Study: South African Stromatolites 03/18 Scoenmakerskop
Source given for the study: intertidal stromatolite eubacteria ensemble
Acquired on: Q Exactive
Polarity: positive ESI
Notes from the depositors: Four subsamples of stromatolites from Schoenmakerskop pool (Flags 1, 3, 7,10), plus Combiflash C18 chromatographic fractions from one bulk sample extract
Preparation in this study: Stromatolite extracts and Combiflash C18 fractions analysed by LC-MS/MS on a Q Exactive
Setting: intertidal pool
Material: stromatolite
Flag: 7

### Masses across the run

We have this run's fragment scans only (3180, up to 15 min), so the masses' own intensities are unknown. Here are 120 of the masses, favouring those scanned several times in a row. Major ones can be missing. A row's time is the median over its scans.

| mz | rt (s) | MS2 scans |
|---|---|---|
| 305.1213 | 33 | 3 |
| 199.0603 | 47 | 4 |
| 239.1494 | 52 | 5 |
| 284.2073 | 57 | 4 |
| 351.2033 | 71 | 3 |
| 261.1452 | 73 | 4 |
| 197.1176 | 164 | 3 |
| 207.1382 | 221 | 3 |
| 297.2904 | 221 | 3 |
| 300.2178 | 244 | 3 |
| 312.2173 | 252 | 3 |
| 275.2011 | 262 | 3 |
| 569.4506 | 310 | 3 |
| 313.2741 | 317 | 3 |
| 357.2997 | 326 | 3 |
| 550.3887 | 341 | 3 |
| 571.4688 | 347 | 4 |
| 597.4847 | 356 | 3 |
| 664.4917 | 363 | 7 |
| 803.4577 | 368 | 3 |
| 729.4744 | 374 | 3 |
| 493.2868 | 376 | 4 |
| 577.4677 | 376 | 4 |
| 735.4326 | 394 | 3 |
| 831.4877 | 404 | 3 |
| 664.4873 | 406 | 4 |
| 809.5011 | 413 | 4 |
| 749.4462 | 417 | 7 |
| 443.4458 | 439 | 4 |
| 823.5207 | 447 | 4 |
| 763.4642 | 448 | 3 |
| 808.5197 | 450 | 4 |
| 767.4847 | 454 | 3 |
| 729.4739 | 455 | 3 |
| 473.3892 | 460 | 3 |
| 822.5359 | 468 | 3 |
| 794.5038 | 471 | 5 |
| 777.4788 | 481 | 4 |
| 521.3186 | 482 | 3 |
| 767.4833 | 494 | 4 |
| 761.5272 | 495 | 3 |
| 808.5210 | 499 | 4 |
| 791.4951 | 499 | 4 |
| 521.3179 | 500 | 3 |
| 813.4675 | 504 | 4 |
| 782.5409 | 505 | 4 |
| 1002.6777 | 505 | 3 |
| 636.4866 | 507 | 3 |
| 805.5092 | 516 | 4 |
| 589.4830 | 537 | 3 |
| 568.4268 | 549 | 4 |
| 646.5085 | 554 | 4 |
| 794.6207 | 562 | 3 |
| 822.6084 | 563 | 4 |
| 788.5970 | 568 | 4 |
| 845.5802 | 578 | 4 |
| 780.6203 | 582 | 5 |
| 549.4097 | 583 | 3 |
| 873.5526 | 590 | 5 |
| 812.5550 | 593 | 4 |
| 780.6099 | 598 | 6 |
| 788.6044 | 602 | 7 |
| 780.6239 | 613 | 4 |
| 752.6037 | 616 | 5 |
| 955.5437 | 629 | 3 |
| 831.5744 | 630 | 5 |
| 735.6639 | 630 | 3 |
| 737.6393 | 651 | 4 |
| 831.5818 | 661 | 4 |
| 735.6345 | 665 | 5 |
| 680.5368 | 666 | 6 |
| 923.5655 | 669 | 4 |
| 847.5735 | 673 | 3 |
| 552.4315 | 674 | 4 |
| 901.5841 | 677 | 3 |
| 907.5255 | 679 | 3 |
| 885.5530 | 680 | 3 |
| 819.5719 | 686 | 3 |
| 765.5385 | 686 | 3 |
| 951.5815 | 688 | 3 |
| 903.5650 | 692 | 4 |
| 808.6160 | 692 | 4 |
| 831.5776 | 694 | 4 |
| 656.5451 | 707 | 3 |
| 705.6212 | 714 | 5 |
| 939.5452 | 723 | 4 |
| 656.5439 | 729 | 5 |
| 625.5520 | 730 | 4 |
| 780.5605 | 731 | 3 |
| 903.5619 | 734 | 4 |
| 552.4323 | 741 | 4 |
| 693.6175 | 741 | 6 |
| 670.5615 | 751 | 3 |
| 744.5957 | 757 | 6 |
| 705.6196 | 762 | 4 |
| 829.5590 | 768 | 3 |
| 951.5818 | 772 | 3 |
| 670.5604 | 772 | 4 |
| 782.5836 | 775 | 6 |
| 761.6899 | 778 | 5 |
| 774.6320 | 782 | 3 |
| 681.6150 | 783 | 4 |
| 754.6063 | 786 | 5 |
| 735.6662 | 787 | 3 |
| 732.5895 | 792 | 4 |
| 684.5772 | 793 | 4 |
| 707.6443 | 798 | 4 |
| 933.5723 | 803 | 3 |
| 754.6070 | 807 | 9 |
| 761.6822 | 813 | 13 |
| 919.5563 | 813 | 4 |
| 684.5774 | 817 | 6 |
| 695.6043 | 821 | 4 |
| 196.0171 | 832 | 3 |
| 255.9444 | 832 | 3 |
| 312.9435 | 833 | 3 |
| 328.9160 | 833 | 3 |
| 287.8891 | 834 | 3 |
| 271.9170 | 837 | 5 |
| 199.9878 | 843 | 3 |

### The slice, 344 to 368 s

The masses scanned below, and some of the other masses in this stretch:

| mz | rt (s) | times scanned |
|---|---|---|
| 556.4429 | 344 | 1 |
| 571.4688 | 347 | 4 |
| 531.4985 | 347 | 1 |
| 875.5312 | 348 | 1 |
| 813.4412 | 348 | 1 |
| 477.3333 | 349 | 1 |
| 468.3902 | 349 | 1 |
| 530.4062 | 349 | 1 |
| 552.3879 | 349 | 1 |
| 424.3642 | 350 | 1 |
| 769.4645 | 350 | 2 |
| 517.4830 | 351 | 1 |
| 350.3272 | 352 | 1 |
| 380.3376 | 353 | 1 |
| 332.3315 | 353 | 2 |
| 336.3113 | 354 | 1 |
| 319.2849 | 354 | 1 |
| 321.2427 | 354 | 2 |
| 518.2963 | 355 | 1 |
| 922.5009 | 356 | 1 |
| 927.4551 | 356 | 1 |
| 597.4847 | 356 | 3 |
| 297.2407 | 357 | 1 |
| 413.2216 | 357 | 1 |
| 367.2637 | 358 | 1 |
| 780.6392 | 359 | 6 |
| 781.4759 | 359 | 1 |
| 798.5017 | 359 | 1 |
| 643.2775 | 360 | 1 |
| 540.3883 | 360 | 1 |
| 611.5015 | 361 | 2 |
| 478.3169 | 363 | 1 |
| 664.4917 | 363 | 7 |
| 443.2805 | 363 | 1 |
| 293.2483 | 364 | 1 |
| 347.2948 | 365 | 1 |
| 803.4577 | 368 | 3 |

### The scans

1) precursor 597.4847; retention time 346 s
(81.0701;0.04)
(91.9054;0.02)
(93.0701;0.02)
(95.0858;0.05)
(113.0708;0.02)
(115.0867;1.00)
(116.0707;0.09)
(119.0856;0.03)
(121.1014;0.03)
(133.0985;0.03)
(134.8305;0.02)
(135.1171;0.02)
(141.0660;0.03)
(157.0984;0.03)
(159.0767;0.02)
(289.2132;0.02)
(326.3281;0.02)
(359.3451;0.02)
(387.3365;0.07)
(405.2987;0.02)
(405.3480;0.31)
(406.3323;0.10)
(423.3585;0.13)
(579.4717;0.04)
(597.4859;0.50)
C34H65N2O6+; most likely C34H64N2O6 as [M+H]+. No structure assigned. Estimated probability 0.95. Likely class: Carboxylic acids and derivatives.
Peak assignments:
  m/z 95.0858 C7H11+
  m/z 115.0867 C5H11N2O+
  m/z 116.0707 C5H10NO2+
  m/z 405.3480 C25H45N2O2+
  m/z 406.3323 C25H44NO3+
  m/z 423.3585 C25H47N2O3+
  m/z 597.4859 C34H65N2O6+ precursor

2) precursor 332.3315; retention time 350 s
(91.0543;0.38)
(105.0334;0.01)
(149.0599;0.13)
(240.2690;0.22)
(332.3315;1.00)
Ion formula C23H42N+; adduct and structure open. Estimated probability 1.00. Likely class: Benzene and substituted derivatives.
Peak assignments:
  m/z 91.0543 C7H7+
  m/z 240.2690 C16H34N+ loss of C7H8
  m/z 332.3315 C23H42N+ precursor

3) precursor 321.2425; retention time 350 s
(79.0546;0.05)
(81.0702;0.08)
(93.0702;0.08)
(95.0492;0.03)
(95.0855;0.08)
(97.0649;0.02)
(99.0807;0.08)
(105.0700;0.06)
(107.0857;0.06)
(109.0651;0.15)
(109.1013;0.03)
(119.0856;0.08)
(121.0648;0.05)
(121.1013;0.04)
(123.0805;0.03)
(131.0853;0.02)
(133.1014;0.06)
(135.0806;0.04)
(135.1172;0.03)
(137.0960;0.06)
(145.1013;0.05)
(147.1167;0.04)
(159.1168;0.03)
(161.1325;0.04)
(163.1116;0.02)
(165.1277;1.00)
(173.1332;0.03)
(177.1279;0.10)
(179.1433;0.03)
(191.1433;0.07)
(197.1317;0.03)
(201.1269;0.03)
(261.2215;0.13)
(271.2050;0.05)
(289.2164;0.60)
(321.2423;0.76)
Ion formula C20H33O3+; adduct and structure open. Estimated probability 0.92.
Peak assignments:
  m/z 79.0546 C6H7+
  m/z 81.0702 C6H9+
  m/z 93.0702 C7H9+
  m/z 95.0855 C7H11+
  m/z 99.0807 C6H11O+
  m/z 105.0700 C8H9+
  m/z 107.0857 C8H11+
  m/z 109.0651 C7H9O+
  m/z 119.0856 C9H11+
  m/z 121.0648 C8H9O+
  m/z 121.1013 C9H13+
  m/z 133.1014 C10H13+
  m/z 137.0960 C9H13O+
  m/z 145.1013 C11H13+
  m/z 147.1167 C11H15+
  m/z 165.1277 C11H17O+
  m/z 177.1279 C12H17O+
  m/z 191.1433 C13H19O+
  m/z 261.2215 C18H29O+ loss of C2H4O2
  m/z 271.2050 C19H27O+
  m/z 289.2164 C19H29O2+ loss of CH4O
  m/z 321.2423 C20H33O3+ precursor

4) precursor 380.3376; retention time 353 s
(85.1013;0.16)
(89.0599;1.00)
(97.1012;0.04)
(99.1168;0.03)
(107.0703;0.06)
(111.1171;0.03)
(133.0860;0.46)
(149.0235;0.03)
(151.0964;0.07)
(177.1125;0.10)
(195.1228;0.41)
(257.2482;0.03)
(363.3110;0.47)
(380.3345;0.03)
Likely 3,6,9,12-Tetraoxatetracosan-1-ol, CCCCCCCCCCCCOCCOCCOCCOCCO or a close isomer (C20H42O5, [M+NH4]+). Estimated probability 0.74. Likely class: Organooxygen compounds.
Peak assignments:
  m/z 85.1013 C6H13+
  m/z 107.0703 C4H11O3+
  m/z 151.0964 C6H15O4+
  m/z 195.1228 C8H19O5+
  m/z 363.3110 C20H43O5+ loss of NH3
  m/z 380.3345 C20H46NO5+ precursor

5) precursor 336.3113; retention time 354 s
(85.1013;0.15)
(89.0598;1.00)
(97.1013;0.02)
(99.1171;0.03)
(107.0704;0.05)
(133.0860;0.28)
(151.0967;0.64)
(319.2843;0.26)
Tentatively Triethylene Glycol Monododecyl Ether, CCCCCCCCCCCCOCCOCCOCCO or a related isomer (C18H38O4, [M+NH4]+). Estimated probability 0.63. Likely class: Organooxygen compounds.
Peak assignments:
  m/z 85.1013 C6H13+
  m/z 107.0704 C4H11O3+
  m/z 151.0967 C6H15O4+
  m/z 319.2843 C18H39O4+ loss of NH3

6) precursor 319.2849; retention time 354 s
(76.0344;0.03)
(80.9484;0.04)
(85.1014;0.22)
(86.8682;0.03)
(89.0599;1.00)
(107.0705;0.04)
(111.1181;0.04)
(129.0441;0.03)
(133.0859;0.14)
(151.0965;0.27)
Comes out with scan 5, and the two masses fit one molecule, C18H38O4, as [M+NH4]+ there and [M+H]+ here. Level 3: C18H38O4 | [M+H]+ | Triethylene Glycol Monododecyl Ether or isomer | CCCCCCCCCCCCOCCOCCOCCO Branching and double-bond position are not determined by this spectrum.
Peak assignments:
  m/z 85.1014 C6H13+
  m/z 107.0705 C4H11O3+
  m/z 151.0965 C6H15O4+

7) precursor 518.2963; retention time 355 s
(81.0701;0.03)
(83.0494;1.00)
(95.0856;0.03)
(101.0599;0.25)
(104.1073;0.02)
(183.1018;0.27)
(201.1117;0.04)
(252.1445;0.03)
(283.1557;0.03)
Ion formula probably C25H44NO10+. Estimated probability 0.66.
Peak assignments:
  m/z 83.0494 C5H7O+
  m/z 101.0599 C5H9O2+
  m/z 183.1018 C10H15O3+

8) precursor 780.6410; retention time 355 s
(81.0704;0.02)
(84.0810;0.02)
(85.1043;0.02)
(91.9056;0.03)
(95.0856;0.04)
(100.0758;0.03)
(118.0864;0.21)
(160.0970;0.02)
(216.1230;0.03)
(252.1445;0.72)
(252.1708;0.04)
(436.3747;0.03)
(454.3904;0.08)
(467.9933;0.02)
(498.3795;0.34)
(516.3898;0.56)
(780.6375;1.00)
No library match. No confident formula. By mass alone: 118.0864 C5H12NO2+, 95.0856 C7H11+.

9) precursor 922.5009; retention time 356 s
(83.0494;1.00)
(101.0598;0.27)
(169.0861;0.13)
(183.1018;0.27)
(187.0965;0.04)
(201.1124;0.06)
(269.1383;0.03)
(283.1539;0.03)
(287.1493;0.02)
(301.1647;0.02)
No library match. No confident formula. By mass alone: 101.0598 C5H9O2+, 83.0494 C5H7O+.

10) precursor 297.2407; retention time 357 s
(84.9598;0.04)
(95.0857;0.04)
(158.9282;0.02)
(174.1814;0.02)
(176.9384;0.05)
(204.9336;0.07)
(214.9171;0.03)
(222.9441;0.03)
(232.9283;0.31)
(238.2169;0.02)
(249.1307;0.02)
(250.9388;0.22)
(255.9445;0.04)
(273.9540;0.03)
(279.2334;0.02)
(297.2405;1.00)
Likely inorganic or metal-containing ion. Estimated probability 0.80.

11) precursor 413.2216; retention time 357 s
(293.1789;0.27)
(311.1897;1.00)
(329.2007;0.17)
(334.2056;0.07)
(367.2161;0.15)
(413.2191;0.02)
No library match. Tentative formulas, best first: C27H29N2O2+ 0.46; C19H33N4O4S+ 0.25. Neutral losses: CH2O2 to 367.2161.

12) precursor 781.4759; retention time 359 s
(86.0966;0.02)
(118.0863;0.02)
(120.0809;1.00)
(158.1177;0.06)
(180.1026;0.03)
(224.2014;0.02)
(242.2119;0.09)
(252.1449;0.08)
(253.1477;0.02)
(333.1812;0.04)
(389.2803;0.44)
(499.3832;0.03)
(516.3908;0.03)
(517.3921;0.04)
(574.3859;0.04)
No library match. No confident formula. By mass alone: 158.1177 C8H16NO2+, 120.0809 C8H10N+.

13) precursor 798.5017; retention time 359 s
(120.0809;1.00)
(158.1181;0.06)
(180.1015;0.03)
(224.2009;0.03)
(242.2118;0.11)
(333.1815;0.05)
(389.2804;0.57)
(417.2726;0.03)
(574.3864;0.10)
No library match. No confident formula. By mass alone: 158.1181 C8H16NO2+, 120.0809 C8H10N+.

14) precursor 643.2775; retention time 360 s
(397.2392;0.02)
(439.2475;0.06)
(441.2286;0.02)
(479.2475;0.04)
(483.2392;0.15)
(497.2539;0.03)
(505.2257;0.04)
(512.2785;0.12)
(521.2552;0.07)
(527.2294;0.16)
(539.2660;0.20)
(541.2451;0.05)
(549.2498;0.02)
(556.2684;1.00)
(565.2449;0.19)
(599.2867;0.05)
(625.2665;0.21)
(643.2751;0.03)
C35H39N4O8+; most likely C35H38N4O8 as [M+H]+. No structure assigned. Estimated probability 0.86. Likely class: Tetrapyrroles and derivatives.
Peak assignments:
  m/z 527.2294 C30H31N4O5+
  m/z 541.2451 C31H33N4O5+
  m/z 565.2449 C33H33N4O5+ loss of C2H6O3
  m/z 599.2867 C34H39N4O6+ loss of CO2
  m/z 625.2665 C35H37N4O7+ loss of H2O
  m/z 643.2751 C35H39N4O8+ precursor

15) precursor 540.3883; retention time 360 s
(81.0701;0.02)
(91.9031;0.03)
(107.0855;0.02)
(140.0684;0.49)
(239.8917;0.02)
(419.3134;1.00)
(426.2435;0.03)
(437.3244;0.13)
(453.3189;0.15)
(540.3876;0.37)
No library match. Tentative formulas, best first: C28H55NNaO7+ 0.43.

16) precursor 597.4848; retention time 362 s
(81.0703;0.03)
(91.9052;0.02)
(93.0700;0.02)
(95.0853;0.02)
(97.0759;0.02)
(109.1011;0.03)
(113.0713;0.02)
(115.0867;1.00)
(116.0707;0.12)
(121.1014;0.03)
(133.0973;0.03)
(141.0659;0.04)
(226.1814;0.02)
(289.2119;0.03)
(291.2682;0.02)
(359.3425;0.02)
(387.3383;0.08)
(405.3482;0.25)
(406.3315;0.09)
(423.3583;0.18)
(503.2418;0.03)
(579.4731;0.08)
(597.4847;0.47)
C34H65N2O6+; most likely C34H64N2O6 as [M+H]+. No structure assigned. Estimated probability 0.95. Likely class: Carboxylic acids and derivatives.
Peak assignments:
  m/z 115.0867 C5H11N2O+
  m/z 116.0707 C5H10NO2+
  m/z 141.0659 C6H9N2O2+
  m/z 405.3482 C25H45N2O2+
  m/z 406.3315 C25H44NO3+
  m/z 423.3583 C25H47N2O3+
  m/z 579.4731 C34H63N2O5+ loss of H2O
  m/z 597.4847 C34H65N2O6+ precursor

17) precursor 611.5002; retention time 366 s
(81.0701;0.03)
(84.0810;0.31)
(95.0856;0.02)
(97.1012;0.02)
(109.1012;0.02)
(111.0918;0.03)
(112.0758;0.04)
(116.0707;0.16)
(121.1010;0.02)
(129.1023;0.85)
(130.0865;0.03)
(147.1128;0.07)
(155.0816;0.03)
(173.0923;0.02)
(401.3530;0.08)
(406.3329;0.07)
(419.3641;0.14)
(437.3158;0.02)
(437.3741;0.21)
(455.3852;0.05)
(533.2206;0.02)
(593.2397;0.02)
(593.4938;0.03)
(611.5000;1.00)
Ion formula probably C35H67N2O6+. Estimated probability 0.66.
Peak assignments:
  m/z 84.0810 C5H10N+
  m/z 112.0758 C6H10NO+
  m/z 116.0707 C5H10NO2+
  m/z 129.1023 C6H13N2O+
  m/z 147.1128 C6H15N2O2+
  m/z 406.3329 C25H44NO3+
  m/z 419.3641 C26H47N2O2+
  m/z 437.3741 C26H49N2O3+
  m/z 455.3852 C26H51N2O4+
  m/z 611.5000 C35H67N2O6+ precursor

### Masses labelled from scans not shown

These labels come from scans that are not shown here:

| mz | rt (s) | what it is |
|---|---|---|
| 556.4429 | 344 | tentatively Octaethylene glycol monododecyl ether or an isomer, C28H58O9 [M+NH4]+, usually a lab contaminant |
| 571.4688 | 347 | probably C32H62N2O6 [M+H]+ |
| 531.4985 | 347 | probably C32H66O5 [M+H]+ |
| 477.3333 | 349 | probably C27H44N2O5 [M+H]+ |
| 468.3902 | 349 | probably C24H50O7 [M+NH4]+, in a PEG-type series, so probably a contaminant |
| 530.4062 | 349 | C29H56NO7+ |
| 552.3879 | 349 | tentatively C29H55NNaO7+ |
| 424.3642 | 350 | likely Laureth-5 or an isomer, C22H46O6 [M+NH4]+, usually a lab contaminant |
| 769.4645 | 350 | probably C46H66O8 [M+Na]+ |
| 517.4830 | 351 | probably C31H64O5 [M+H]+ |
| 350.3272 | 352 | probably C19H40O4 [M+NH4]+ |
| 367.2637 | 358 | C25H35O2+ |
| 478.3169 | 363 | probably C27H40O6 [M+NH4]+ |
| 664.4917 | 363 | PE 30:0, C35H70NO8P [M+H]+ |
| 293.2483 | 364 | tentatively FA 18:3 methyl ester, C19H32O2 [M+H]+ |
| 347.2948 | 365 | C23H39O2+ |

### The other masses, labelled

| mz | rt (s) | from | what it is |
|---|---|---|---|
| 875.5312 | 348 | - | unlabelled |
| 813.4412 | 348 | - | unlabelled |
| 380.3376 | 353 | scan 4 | likely 3,6,9,12-Tetraoxatetracosan-1-ol or an isomer, C20H42O5 [M+NH4]+, usually a lab contaminant |
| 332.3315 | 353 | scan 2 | C23H42N+ |
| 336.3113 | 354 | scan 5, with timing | probably [M+NH4]+ of the molecule that gives 319.2849 (tentatively Triethylene Glycol Monododecyl Ether or an isomer), usually a lab contaminant |
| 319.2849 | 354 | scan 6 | tentatively Triethylene Glycol Monododecyl Ether or an isomer, C18H38O4 [M+H]+, usually a lab contaminant |
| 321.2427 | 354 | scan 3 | C20H33O3+ |
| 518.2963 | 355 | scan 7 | tentatively C25H44NO10+ |
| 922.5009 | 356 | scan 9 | unlabelled |
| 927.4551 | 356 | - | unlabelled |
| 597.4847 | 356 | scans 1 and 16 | probably C34H64N2O6 [M+H]+ |
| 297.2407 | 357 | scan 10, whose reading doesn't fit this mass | unlabelled |
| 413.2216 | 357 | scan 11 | unlabelled |
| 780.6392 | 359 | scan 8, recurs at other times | unlabelled (perhaps background, or a peak's tail) |
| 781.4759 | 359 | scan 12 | unlabelled |
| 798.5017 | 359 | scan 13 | unlabelled |
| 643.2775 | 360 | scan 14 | probably C35H38N4O8 [M+H]+ |
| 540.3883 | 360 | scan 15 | unlabelled |
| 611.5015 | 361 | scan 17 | tentatively C35H67N2O6+ |
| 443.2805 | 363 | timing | probably [M+H-H2O]+ of the molecule that gives 478.3169 (C27H40O6) |
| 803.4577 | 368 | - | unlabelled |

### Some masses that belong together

- At 354 s, 2 masses probably come from one molecule, tentatively Triethylene Glycol Monododecyl Ether or an isomer (C18H38O4), usually a lab contaminant: 319.2849 [M+H]+ and 336.3113 [M+NH4]+.
- At 363 s, 2 masses probably come from one molecule, C27H40O6: 478.3169 [M+NH4]+ and 443.2805 [M+H-H2O]+.